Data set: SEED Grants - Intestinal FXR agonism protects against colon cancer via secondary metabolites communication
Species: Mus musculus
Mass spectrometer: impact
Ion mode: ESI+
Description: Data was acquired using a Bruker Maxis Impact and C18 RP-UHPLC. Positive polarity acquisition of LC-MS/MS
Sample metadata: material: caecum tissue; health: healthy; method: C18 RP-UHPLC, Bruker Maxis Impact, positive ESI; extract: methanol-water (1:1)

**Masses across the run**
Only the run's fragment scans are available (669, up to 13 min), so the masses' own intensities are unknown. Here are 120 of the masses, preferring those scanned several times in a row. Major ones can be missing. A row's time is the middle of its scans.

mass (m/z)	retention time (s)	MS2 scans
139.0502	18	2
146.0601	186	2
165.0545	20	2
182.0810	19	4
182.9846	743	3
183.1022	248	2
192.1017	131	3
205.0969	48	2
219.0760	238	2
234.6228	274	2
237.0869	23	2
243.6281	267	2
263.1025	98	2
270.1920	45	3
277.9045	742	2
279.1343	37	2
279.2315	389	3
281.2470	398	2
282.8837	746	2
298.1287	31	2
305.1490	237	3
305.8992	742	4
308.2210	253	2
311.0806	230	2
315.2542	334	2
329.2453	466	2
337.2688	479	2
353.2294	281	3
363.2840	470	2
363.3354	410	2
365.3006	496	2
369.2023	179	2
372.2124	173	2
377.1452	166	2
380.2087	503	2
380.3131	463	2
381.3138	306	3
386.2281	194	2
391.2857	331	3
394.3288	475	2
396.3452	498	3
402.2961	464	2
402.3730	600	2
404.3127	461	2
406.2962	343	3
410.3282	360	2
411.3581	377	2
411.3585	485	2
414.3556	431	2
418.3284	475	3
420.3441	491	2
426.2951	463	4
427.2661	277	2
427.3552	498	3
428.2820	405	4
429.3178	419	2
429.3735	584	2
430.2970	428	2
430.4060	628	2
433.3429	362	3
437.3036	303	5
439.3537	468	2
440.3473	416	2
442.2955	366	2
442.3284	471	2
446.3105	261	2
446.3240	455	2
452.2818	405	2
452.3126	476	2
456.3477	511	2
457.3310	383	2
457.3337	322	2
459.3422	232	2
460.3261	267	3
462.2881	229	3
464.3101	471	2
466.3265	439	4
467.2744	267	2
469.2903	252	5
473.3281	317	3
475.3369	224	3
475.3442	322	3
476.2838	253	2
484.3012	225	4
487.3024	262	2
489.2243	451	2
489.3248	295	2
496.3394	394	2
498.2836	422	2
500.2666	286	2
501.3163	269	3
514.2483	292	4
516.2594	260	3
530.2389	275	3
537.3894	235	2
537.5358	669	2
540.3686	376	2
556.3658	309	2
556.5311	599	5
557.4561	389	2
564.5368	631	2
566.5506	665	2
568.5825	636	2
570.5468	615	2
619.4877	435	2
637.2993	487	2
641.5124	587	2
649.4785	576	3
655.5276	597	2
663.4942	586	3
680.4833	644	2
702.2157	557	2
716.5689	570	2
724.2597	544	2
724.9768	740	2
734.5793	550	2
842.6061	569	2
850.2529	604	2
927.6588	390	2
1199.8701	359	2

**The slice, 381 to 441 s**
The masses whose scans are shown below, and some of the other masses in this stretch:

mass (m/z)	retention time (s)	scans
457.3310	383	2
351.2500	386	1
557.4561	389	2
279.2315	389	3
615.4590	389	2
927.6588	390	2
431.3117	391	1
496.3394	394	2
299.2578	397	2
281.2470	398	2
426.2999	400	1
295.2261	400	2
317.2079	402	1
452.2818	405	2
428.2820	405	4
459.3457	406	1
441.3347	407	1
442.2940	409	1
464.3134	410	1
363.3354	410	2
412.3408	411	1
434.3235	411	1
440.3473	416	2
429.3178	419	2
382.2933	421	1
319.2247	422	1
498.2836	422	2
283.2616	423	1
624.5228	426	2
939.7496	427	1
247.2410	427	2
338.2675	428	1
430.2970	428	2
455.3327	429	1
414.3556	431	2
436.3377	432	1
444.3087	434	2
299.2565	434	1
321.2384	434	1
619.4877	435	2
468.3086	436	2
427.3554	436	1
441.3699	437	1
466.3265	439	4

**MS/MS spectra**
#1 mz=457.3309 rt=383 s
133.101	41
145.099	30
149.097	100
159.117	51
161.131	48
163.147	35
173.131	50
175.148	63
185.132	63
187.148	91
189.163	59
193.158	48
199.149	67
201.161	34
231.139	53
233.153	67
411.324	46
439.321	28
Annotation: Ion C29H45O4+, likely [M+H]+ of C29H44O4; structure open.
Chance of each structure for C29H44O4 [M+H]+:
  30-Norhederagenin, C=C1CCC2(C(=O)O)CCC3(C)C(=CCC4C5(C)CCC(O)C(C)(CO)C5CCC43C)C2C1: 0.11
  CC(C)=CCCC1=C2C(CC3(C)C2CC(O)C2C4(C)CCC(O)C(C)C4CCC23C)OC1=O: 0.04
  other: 0.85
Peaks:
  m/z 439.321 C29H43O3+
  m/z 411.324 C28H43O2+
  m/z 233.153 C15H21O2+
  m/z 231.139 C15H19O2+
  m/z 201.161 C15H21+
  m/z 199.149 C15H19+
  m/z 193.158 C13H21O+
  m/z 189.163 C14H21+
  m/z 187.148 C14H19+
  m/z 185.132 C14H17+
  m/z 175.148 C13H19+
  m/z 173.131 C13H17+
  m/z 163.147 C12H19+
  m/z 161.131 C12H17+
  m/z 159.117 C12H15+
  m/z 149.097 C10H13O+
  m/z 133.101 C10H13+

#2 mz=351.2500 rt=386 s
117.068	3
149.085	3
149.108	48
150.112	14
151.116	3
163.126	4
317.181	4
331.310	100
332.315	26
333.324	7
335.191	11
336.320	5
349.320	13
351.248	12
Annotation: The ion is C19H36NaO4+. This ion alone may not settle the call. Some main peaks are unassigned, so the spectrum may be mixed.

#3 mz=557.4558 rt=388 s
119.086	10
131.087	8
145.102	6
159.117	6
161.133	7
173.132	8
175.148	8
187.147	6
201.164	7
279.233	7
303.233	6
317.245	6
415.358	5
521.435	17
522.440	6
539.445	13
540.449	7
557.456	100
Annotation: Ion formula probably C36H61O4+.
Peaks:
  m/z 557.456 precursor
  m/z 539.445 C36H59O3+
  m/z 521.435 C36H57O2+
  m/z 415.358 C28H47O2+
  m/z 317.245 C21H33O2+
  m/z 303.233 C20H31O2+
  m/z 279.233 C18H31O2+
  m/z 201.164 C15H21+
  m/z 187.147 C14H19+
  m/z 175.148 C13H19+
  m/z 173.132 C13H17+
  m/z 161.133 C12H17+
  m/z 159.117 C12H15+
  m/z 145.102 C11H13+
  m/z 131.087 C10H11+
  m/z 119.086 C9H11+

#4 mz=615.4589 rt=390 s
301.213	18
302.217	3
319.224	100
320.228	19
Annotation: The ion is C36H64NaO6+.

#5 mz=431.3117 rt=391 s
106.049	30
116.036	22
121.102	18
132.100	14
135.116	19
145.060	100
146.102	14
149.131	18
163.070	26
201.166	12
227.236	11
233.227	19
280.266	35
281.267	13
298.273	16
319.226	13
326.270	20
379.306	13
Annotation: Tentatively N-3-hydroxy-13-methyl-hexadecanoyl glycyl-serine, CC(C)CCCCCCCCCCCC(O)CC(=O)NCC(=O)NC(CO)C(=O)O or a related isomer (C22H42N2O6, [M+H]+). This scan alone may not settle the call.
Peaks:
  m/z 326.270 C19H36NO3+
  m/z 298.273 C18H36NO2+
  m/z 280.266 C18H34NO+
  m/z 233.227 C17H29+
  m/z 227.236 C15H31O+
  m/z 201.166 C15H21+
  m/z 163.070 C5H11N2O4+
  m/z 149.131 C11H17+
  m/z 145.060 C5H9N2O3+
  m/z 135.116 C10H15+
  m/z 121.102 C9H13+
  m/z 106.049 C3H8NO3+

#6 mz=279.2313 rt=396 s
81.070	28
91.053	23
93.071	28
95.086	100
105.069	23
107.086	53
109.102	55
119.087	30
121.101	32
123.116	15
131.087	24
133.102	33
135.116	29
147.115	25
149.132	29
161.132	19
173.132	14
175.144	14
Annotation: A weak lead: FA 18:3, C18H30O2, [M+H]+.
Peaks:
  m/z 161.132 C12H17+
  m/z 149.132 C11H17+
  m/z 147.115 C11H15+
  m/z 135.116 C10H15+
  m/z 133.102 C10H13+
  m/z 131.087 C10H11+
  m/z 123.116 C9H15+
  m/z 121.101 C9H13+
  m/z 119.087 C9H11+
  m/z 109.102 C8H13+
  m/z 107.086 C8H11+
  m/z 105.069 C8H9+
  m/z 95.086 C7H11+
  m/z 93.071 C7H9+
  m/z 91.053 C7H7+
  m/z 81.070 C6H9+

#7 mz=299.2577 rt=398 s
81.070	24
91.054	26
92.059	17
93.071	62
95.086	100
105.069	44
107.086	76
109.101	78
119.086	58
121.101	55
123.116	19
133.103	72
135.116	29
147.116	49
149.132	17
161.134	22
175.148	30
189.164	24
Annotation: A weak lead: FA 18:1;O, C18H34O3, [M+H]+.
Peaks:
  m/z 161.134 C12H17+
  m/z 149.132 C11H17+
  m/z 147.116 C11H15+
  m/z 135.116 C10H15+
  m/z 133.103 C10H13+
  m/z 123.116 C9H15+
  m/z 121.101 C9H13+
  m/z 119.086 C9H11+
  m/z 109.101 C8H13+
  m/z 107.086 C8H11+
  m/z 105.069 C8H9+
  m/z 95.086 C7H11+
  m/z 93.071 C7H9+
  m/z 91.054 C7H7+
  m/z 81.070 C6H9+

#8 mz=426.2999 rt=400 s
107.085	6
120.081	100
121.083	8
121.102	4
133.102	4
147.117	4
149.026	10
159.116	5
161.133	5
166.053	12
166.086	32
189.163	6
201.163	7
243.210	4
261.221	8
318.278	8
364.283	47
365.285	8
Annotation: Ion C27H40NO3+, likely [M+H]+ of C27H39NO3; structure open.
Peaks:
  m/z 318.278 C21H36NO+
  m/z 261.221 C18H29O+
  m/z 243.210 C18H27+
  m/z 201.163 C15H21+
  m/z 189.163 C14H21+
  m/z 166.086 C9H12NO2+
  m/z 161.133 C12H17+
  m/z 159.116 C12H15+
  m/z 147.117 C11H15+
  m/z 133.102 C10H13+
  m/z 121.102 C9H13+
  m/z 120.081 C8H10N+
  m/z 107.085 C8H11+

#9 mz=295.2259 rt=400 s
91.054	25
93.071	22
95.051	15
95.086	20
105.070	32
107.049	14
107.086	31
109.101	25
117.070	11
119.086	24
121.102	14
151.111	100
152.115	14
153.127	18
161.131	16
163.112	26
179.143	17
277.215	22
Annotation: Ion C18H31O3+, likely [M+H]+ of C18H30O3; structure open.
Peaks:
  m/z 277.215 C18H29O2+
  m/z 179.143 C12H19O+
  m/z 163.112 C11H15O+
  m/z 161.131 C12H17+
  m/z 153.127 C10H17O+
  m/z 151.111 C10H15O+
  m/z 121.102 C9H13+
  m/z 119.086 C9H11+
  m/z 117.070 C9H9+
  m/z 109.101 C8H13+
  m/z 107.086 C8H11+
  m/z 107.049 C7H7O+
  m/z 105.070 C8H9+
  m/z 95.086 C7H11+
  m/z 95.051 C6H7O+
  m/z 93.071 C7H9+
  m/z 91.054 C7H7+

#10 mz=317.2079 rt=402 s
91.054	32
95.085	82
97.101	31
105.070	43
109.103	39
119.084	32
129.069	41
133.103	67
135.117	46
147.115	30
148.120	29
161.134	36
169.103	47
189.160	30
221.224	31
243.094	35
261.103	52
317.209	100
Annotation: Appears at about the same time as scan 9, and together they fit one molecule, C18H30O3, as [M+H]+ there and [M+Na]+ here. A weak lead: FA 18:3;O, C18H30O3, [M+Na]+. This ion alone may not settle the call.
Peaks:
  m/z 317.209 precursor
  m/z 169.103 C13H13+
  m/z 135.117 C10H15+
  m/z 109.103 C8H13+
  m/z 105.070 C8H9+
  m/z 97.101 C7H13+
  m/z 95.085 C7H11+
  m/z 91.054 C7H7+

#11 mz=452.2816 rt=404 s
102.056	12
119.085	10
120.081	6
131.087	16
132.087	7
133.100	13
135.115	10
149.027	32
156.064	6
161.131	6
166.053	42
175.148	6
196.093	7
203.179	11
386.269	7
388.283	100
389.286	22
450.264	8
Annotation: Ion formula probably C25H42NO4S+. This scan alone may not settle the call.
Peaks:
  m/z 388.283 C24H38NO3+
  m/z 203.179 C15H23+
  m/z 175.148 C13H19+
  m/z 166.053 C5H12NO3S+
  m/z 161.131 C12H17+
  m/z 156.064 C7H10NO3+
  m/z 149.027 C5H9O3S+
  m/z 135.115 C10H15+
  m/z 133.100 C10H13+
  m/z 131.087 C10H11+
  m/z 120.081 C8H10N+
  m/z 119.085 C9H11+
  m/z 102.056 C4H8NO2+

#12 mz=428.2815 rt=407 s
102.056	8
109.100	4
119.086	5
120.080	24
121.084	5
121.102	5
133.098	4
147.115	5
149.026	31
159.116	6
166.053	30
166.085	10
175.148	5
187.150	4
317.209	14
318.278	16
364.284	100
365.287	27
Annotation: Ion formula probably C23H42NO4S+. This scan alone may not settle the call.
Peaks:
  m/z 318.278 C21H36NO+
  m/z 317.209 C20H29O3+
  m/z 175.148 C13H19+
  m/z 166.085 C9H12NO2+
  m/z 166.053 C5H12NO3S+
  m/z 159.116 C12H15+
  m/z 149.026 C5H9O3S+
  m/z 147.115 C11H15+
  m/z 121.102 C9H13+
  m/z 120.080 C8H10N+
  m/z 119.086 C9H11+
  m/z 102.056 C4H8NO2+

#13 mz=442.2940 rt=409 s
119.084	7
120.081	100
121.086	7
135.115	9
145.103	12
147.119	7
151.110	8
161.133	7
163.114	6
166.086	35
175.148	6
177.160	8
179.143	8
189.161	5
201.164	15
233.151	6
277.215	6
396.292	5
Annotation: Ion C27H40NO4+, likely [M+H]+ of C27H39NO4; structure open. Likely class: Carboxylic acids and derivatives.
Peaks:
  m/z 396.292 C26H38NO2+
  m/z 277.215 C18H29O2+
  m/z 233.151 C15H21O2+
  m/z 201.164 C15H21+
  m/z 179.143 C12H19O+
  m/z 175.148 C13H19+
  m/z 166.086 C9H12NO2+
  m/z 161.133 C12H17+
  m/z 151.110 C10H15O+
  m/z 145.103 C11H13+
  m/z 120.081 C8H10N+
  m/z 119.084 C9H11+

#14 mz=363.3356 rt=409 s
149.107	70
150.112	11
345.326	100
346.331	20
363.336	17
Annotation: Ion C23H43N2O+, likely [M+H]+ of C23H42N2O; structure open.
Peaks:
  m/z 363.336 precursor
  m/z 345.326 C23H41N2+
  m/z 149.107 C9H13N2+

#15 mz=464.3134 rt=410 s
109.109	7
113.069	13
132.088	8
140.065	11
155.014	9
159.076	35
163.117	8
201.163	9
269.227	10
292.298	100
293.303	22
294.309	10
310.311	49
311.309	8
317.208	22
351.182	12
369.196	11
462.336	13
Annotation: A weak lead: LPE O-18:2, C23H46NO6P, [M+H]+.
Peaks:
  m/z 317.208 C20H29O3+
  m/z 310.311 C20H40NO+
  m/z 292.298 C20H38N+
  m/z 269.227 C20H29+
  m/z 201.163 C15H21+

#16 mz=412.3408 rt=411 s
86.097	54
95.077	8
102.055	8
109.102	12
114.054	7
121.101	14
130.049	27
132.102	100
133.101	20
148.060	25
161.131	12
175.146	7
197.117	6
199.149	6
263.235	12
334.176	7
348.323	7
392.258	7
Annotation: Ion formula probably C24H46NO4+.
Peaks:
  m/z 348.323 C23H42NO+
  m/z 263.235 C18H31O+
  m/z 199.149 C15H19+
  m/z 197.117 C11H17O3+
  m/z 161.131 C12H17+
  m/z 148.060 C5H10NO4+
  m/z 133.101 C10H13+
  m/z 132.102 C6H14NO2+
  m/z 130.049 C5H8NO3+
  m/z 121.101 C9H13+
  m/z 114.054 C5H8NO2+
  m/z 109.102 C8H13+
  m/z 102.055 C4H8NO2+
  m/z 86.097 C5H12N+

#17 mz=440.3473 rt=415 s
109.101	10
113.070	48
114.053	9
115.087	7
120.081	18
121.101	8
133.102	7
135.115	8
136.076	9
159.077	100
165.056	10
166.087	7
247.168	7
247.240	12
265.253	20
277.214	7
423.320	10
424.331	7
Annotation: A weak lead: FA 18:1 amide of citrulline, C24H45N3O4, [M+H]+.
Peaks:
  m/z 423.320 C24H43N2O4+
  m/z 265.253 C18H33O+
  m/z 247.168 C11H23N2O4+
  m/z 166.087 C9H12NO2+
  m/z 165.056 C9H9O3+
  m/z 159.077 C6H11N2O3+
  m/z 136.076 C8H10NO+
  m/z 135.115 C10H15+
  m/z 133.102 C10H13+
  m/z 121.101 C9H13+
  m/z 120.081 C8H10N+
  m/z 115.087 C5H11N2O+
  m/z 113.070 C5H9N2O+
  m/z 109.101 C8H13+

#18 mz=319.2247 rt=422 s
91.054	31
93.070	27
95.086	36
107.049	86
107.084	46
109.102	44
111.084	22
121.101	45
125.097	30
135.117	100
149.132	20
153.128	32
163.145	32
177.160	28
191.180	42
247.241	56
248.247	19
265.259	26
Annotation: Ion formula probably C20H31O3+.
Peaks:
  m/z 247.241 C18H31+
  m/z 191.180 C14H23+
  m/z 153.128 C10H17O+
  m/z 149.132 C11H17+
  m/z 135.117 C10H15+
  m/z 125.097 C8H13O+
  m/z 121.101 C9H13+
  m/z 109.102 C8H13+
  m/z 107.084 C8H11+
  m/z 107.049 C7H7O+
  m/z 95.086 C7H11+
  m/z 93.070 C7H9+
  m/z 91.054 C7H7+

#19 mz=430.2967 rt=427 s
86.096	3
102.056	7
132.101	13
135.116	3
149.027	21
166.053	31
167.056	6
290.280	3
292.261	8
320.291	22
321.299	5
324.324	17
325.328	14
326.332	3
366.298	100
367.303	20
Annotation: Ion C23H44NO4S+, likely [M+H]+ of C23H43NO4S; structure open. Likely class: Carboxylic acids and derivatives.
Peaks:
  m/z 366.298 C22H40NO3+
  m/z 324.324 C21H42NO+
  m/z 320.291 C21H38NO+
  m/z 292.261 C19H34NO+
  m/z 166.053 C5H12NO3S+
  m/z 149.027 C5H9O3S+
  m/z 132.101 C6H14NO2+
  m/z 102.056 C4H8NO2+

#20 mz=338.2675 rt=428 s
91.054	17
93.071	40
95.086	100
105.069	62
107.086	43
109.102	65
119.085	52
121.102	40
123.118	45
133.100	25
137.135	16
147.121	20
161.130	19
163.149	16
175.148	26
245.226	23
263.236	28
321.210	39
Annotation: Ion formula probably C20H36NO3+. This scan alone may not settle the call.
Peaks:
  m/z 263.236 C18H31O+
  m/z 245.226 C18H29+
  m/z 175.148 C13H19+
  m/z 163.149 C12H19+
  m/z 133.100 C10H13+
  m/z 123.118 C9H15+
  m/z 121.102 C9H13+
  m/z 119.085 C9H11+
  m/z 109.102 C8H13+
  m/z 107.086 C8H11+
  m/z 105.069 C8H9+
  m/z 95.086 C7H11+
  m/z 93.071 C7H9+
  m/z 91.054 C7H7+

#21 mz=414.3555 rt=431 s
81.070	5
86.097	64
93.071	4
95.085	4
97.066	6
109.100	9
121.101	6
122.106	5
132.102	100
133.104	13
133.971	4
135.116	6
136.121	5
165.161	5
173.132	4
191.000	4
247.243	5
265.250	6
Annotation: The ion is C24H48NO4+.
Peaks:
  m/z 265.250 C18H33O+
  m/z 173.132 C13H17+
  m/z 135.116 C10H15+
  m/z 132.102 C6H14NO2+
  m/z 121.101 C9H13+
  m/z 109.100 C8H13+
  m/z 97.066 C6H9O+
  m/z 86.097 C5H12N+
  m/z 81.070 C6H9+

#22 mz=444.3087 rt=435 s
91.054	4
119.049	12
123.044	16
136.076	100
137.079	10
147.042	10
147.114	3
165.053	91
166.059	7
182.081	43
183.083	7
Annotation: A weak lead: FA 18:2 amide of tyrosine, C27H41NO4, [M+H]+.
Peaks:
  m/z 182.081 C9H12NO3+
  m/z 165.053 C9H9O3+
  m/z 136.076 C8H10NO+
  m/z 123.044 C7H7O2+
  m/z 119.049 C8H7O+

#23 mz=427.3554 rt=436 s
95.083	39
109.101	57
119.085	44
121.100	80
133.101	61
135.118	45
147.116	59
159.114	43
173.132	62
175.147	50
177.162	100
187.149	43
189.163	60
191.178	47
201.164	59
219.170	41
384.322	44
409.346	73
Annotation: The ion is C29H47O2+.
Peaks:
  m/z 409.346 C29H45O+
  m/z 201.164 C15H21+
  m/z 191.178 C14H23+
  m/z 189.163 C14H21+
  m/z 187.149 C14H19+
  m/z 175.147 C13H19+
  m/z 173.132 C13H17+
  m/z 147.116 C11H15+
  m/z 135.118 C10H15+
  m/z 133.101 C10H13+
  m/z 121.100 C9H13+
  m/z 119.085 C9H11+
  m/z 109.101 C8H13+

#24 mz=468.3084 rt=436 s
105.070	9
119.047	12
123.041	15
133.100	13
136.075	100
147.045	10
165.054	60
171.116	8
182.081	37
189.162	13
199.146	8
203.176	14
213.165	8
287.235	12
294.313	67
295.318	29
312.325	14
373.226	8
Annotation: A weak lead: FA 20:4 amide of tyrosine, C29H41NO4, [M+H]+.
Peaks:
  m/z 287.235 C20H31O+
  m/z 213.165 C16H21+
  m/z 189.162 C14H21+
  m/z 182.081 C9H12NO3+
  m/z 171.116 C13H15+
  m/z 165.054 C9H9O3+
  m/z 147.045 C9H7O2+
  m/z 136.075 C8H10NO+
  m/z 133.100 C10H13+
  m/z 119.047 C8H7O+
  m/z 105.070 C8H9+

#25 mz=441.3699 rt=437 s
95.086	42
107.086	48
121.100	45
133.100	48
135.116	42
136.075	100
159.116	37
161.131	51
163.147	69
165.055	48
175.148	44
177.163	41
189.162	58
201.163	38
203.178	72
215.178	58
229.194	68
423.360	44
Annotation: The ion is C30H49O2+.
Peaks:
  m/z 423.360 C30H47O+
  m/z 229.194 C17H25+
  m/z 215.178 C16H23+
  m/z 203.178 C15H23+
  m/z 201.163 C15H21+
  m/z 189.162 C14H21+
  m/z 177.163 C13H21+
  m/z 175.148 C13H19+
  m/z 163.147 C12H19+
  m/z 161.131 C12H17+
  m/z 159.116 C12H15+
  m/z 135.116 C10H15+
  m/z 133.100 C10H13+
  m/z 121.100 C9H13+
  m/z 107.086 C8H11+
  m/z 95.086 C7H11+

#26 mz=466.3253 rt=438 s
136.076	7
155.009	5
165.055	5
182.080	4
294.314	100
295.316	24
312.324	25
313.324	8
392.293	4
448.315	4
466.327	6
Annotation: A weak lead: LPE O-18:1, C23H48NO6P, [M+H]+. This scan alone may not settle the call.
Peaks:
  m/z 466.327 precursor
  m/z 448.315 C23H47NO5P+
  m/z 392.293 C20H43NO4P+
  m/z 312.324 C20H42NO+
  m/z 294.314 C20H40N+
  m/z 165.055 C9H9O3+
  m/z 155.009 C3H8O5P+
  m/z 136.076 C8H10NO+

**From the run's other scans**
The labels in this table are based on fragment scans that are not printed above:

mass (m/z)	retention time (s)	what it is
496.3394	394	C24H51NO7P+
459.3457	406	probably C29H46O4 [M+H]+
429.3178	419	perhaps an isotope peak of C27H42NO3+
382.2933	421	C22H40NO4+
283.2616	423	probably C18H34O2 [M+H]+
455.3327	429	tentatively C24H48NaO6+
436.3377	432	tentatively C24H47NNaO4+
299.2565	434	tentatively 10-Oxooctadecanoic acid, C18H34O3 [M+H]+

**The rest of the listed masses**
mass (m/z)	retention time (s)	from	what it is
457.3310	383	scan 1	probably C29H44O4 [M+H]+
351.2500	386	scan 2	probably C19H36NaO4+ (the spectrum may be mixed)
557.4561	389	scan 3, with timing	probably [2M+H]+ of the molecule that gives 279.2315 (tentatively FA 18:3)
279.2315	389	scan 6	tentatively FA 18:3, C18H30O2 [M+H]+
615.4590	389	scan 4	C36H64NaO6+
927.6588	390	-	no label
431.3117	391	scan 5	tentatively N-3-hydroxy-13-methyl-hexadecanoyl glycyl-serine or an isomer, C22H42N2O6 [M+H]+
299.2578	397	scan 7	tentatively FA 18:1;O, C18H34O3 [M+H]+
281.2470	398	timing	probably [M+H-H2O]+ of the molecule that gives 299.2578 (tentatively FA 18:1;O)
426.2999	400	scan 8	probably C27H39NO3 [M+H]+
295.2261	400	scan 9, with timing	probably [M+H]+ of the molecule that gives 317.2079 (tentatively FA 18:3;O)
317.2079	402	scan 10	tentatively FA 18:3;O, C18H30O3 [M+Na]+
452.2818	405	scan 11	tentatively C25H42NO4S+
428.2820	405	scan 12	tentatively C23H42NO4S+
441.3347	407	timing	probably [M+H-H2O]+ of the molecule that gives 459.3457 (C29H46O4)
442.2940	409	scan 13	probably C27H39NO4 [M+H]+
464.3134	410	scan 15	tentatively LPE O-18:2, C23H46NO6P [M+H]+
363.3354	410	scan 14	probably C23H42N2O [M+H]+
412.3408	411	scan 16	tentatively C24H46NO4+
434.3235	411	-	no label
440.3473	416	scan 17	tentatively FA 18:1 amide of citrulline, C24H45N3O4 [M+H]+
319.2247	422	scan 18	tentatively C20H31O3+
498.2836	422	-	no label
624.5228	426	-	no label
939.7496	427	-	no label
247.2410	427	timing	probably [M+H-2H2O]+ of the molecule that gives 283.2616 (C18H34O2)
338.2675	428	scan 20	tentatively C20H36NO3+
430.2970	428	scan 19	probably C23H43NO4S [M+H]+
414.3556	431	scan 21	C24H48NO4+
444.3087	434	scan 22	tentatively FA 18:2 amide of tyrosine, C27H41NO4 [M+H]+
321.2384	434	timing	probably [M+Na]+ of the molecule that gives 299.2565 (tentatively 10-Oxooctadecanoic acid)
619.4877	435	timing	probably [2M+Na]+ of the molecule that gives 299.2565 (tentatively 10-Oxooctadecanoic acid)
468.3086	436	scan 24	tentatively FA 20:4 amide of tyrosine, C29H41NO4 [M+H]+
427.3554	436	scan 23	C29H47O2+
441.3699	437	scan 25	C30H49O2+
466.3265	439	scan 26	tentatively LPE O-18:1, C23H48NO6P [M+H]+

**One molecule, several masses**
- At 389 s, 2 masses probably come from one molecule, tentatively FA 18:3 (C18H30O2): 279.2315 [M+H]+ and 557.4561 [2M+H]+.
- At 397 s, 2 masses probably come from one molecule, tentatively FA 18:1;O (C18H34O3): 299.2578 [M+H]+ and 281.2470 [M+H-H2O]+.
- At 402 s, 2 masses probably come from one molecule, tentatively FA 18:3;O (C18H30O3): 317.2079 [M+Na]+ and 295.2261 [M+H]+.
- At 406 s, 2 masses probably come from one molecule, C29H46O4: 459.3457 [M+H]+ and 441.3347 [M+H-H2O]+.
- At 423 s, 2 masses probably come from one molecule, C18H34O2: 283.2616 [M+H]+ and 247.2410 [M+H-2H2O]+.
- At 434 s, 3 masses probably come from one molecule, tentatively 10-Oxooctadecanoic acid (C18H34O3): 299.2565 [M+H]+, 321.2384 [M+Na]+ and 619.4877 [2M+Na]+.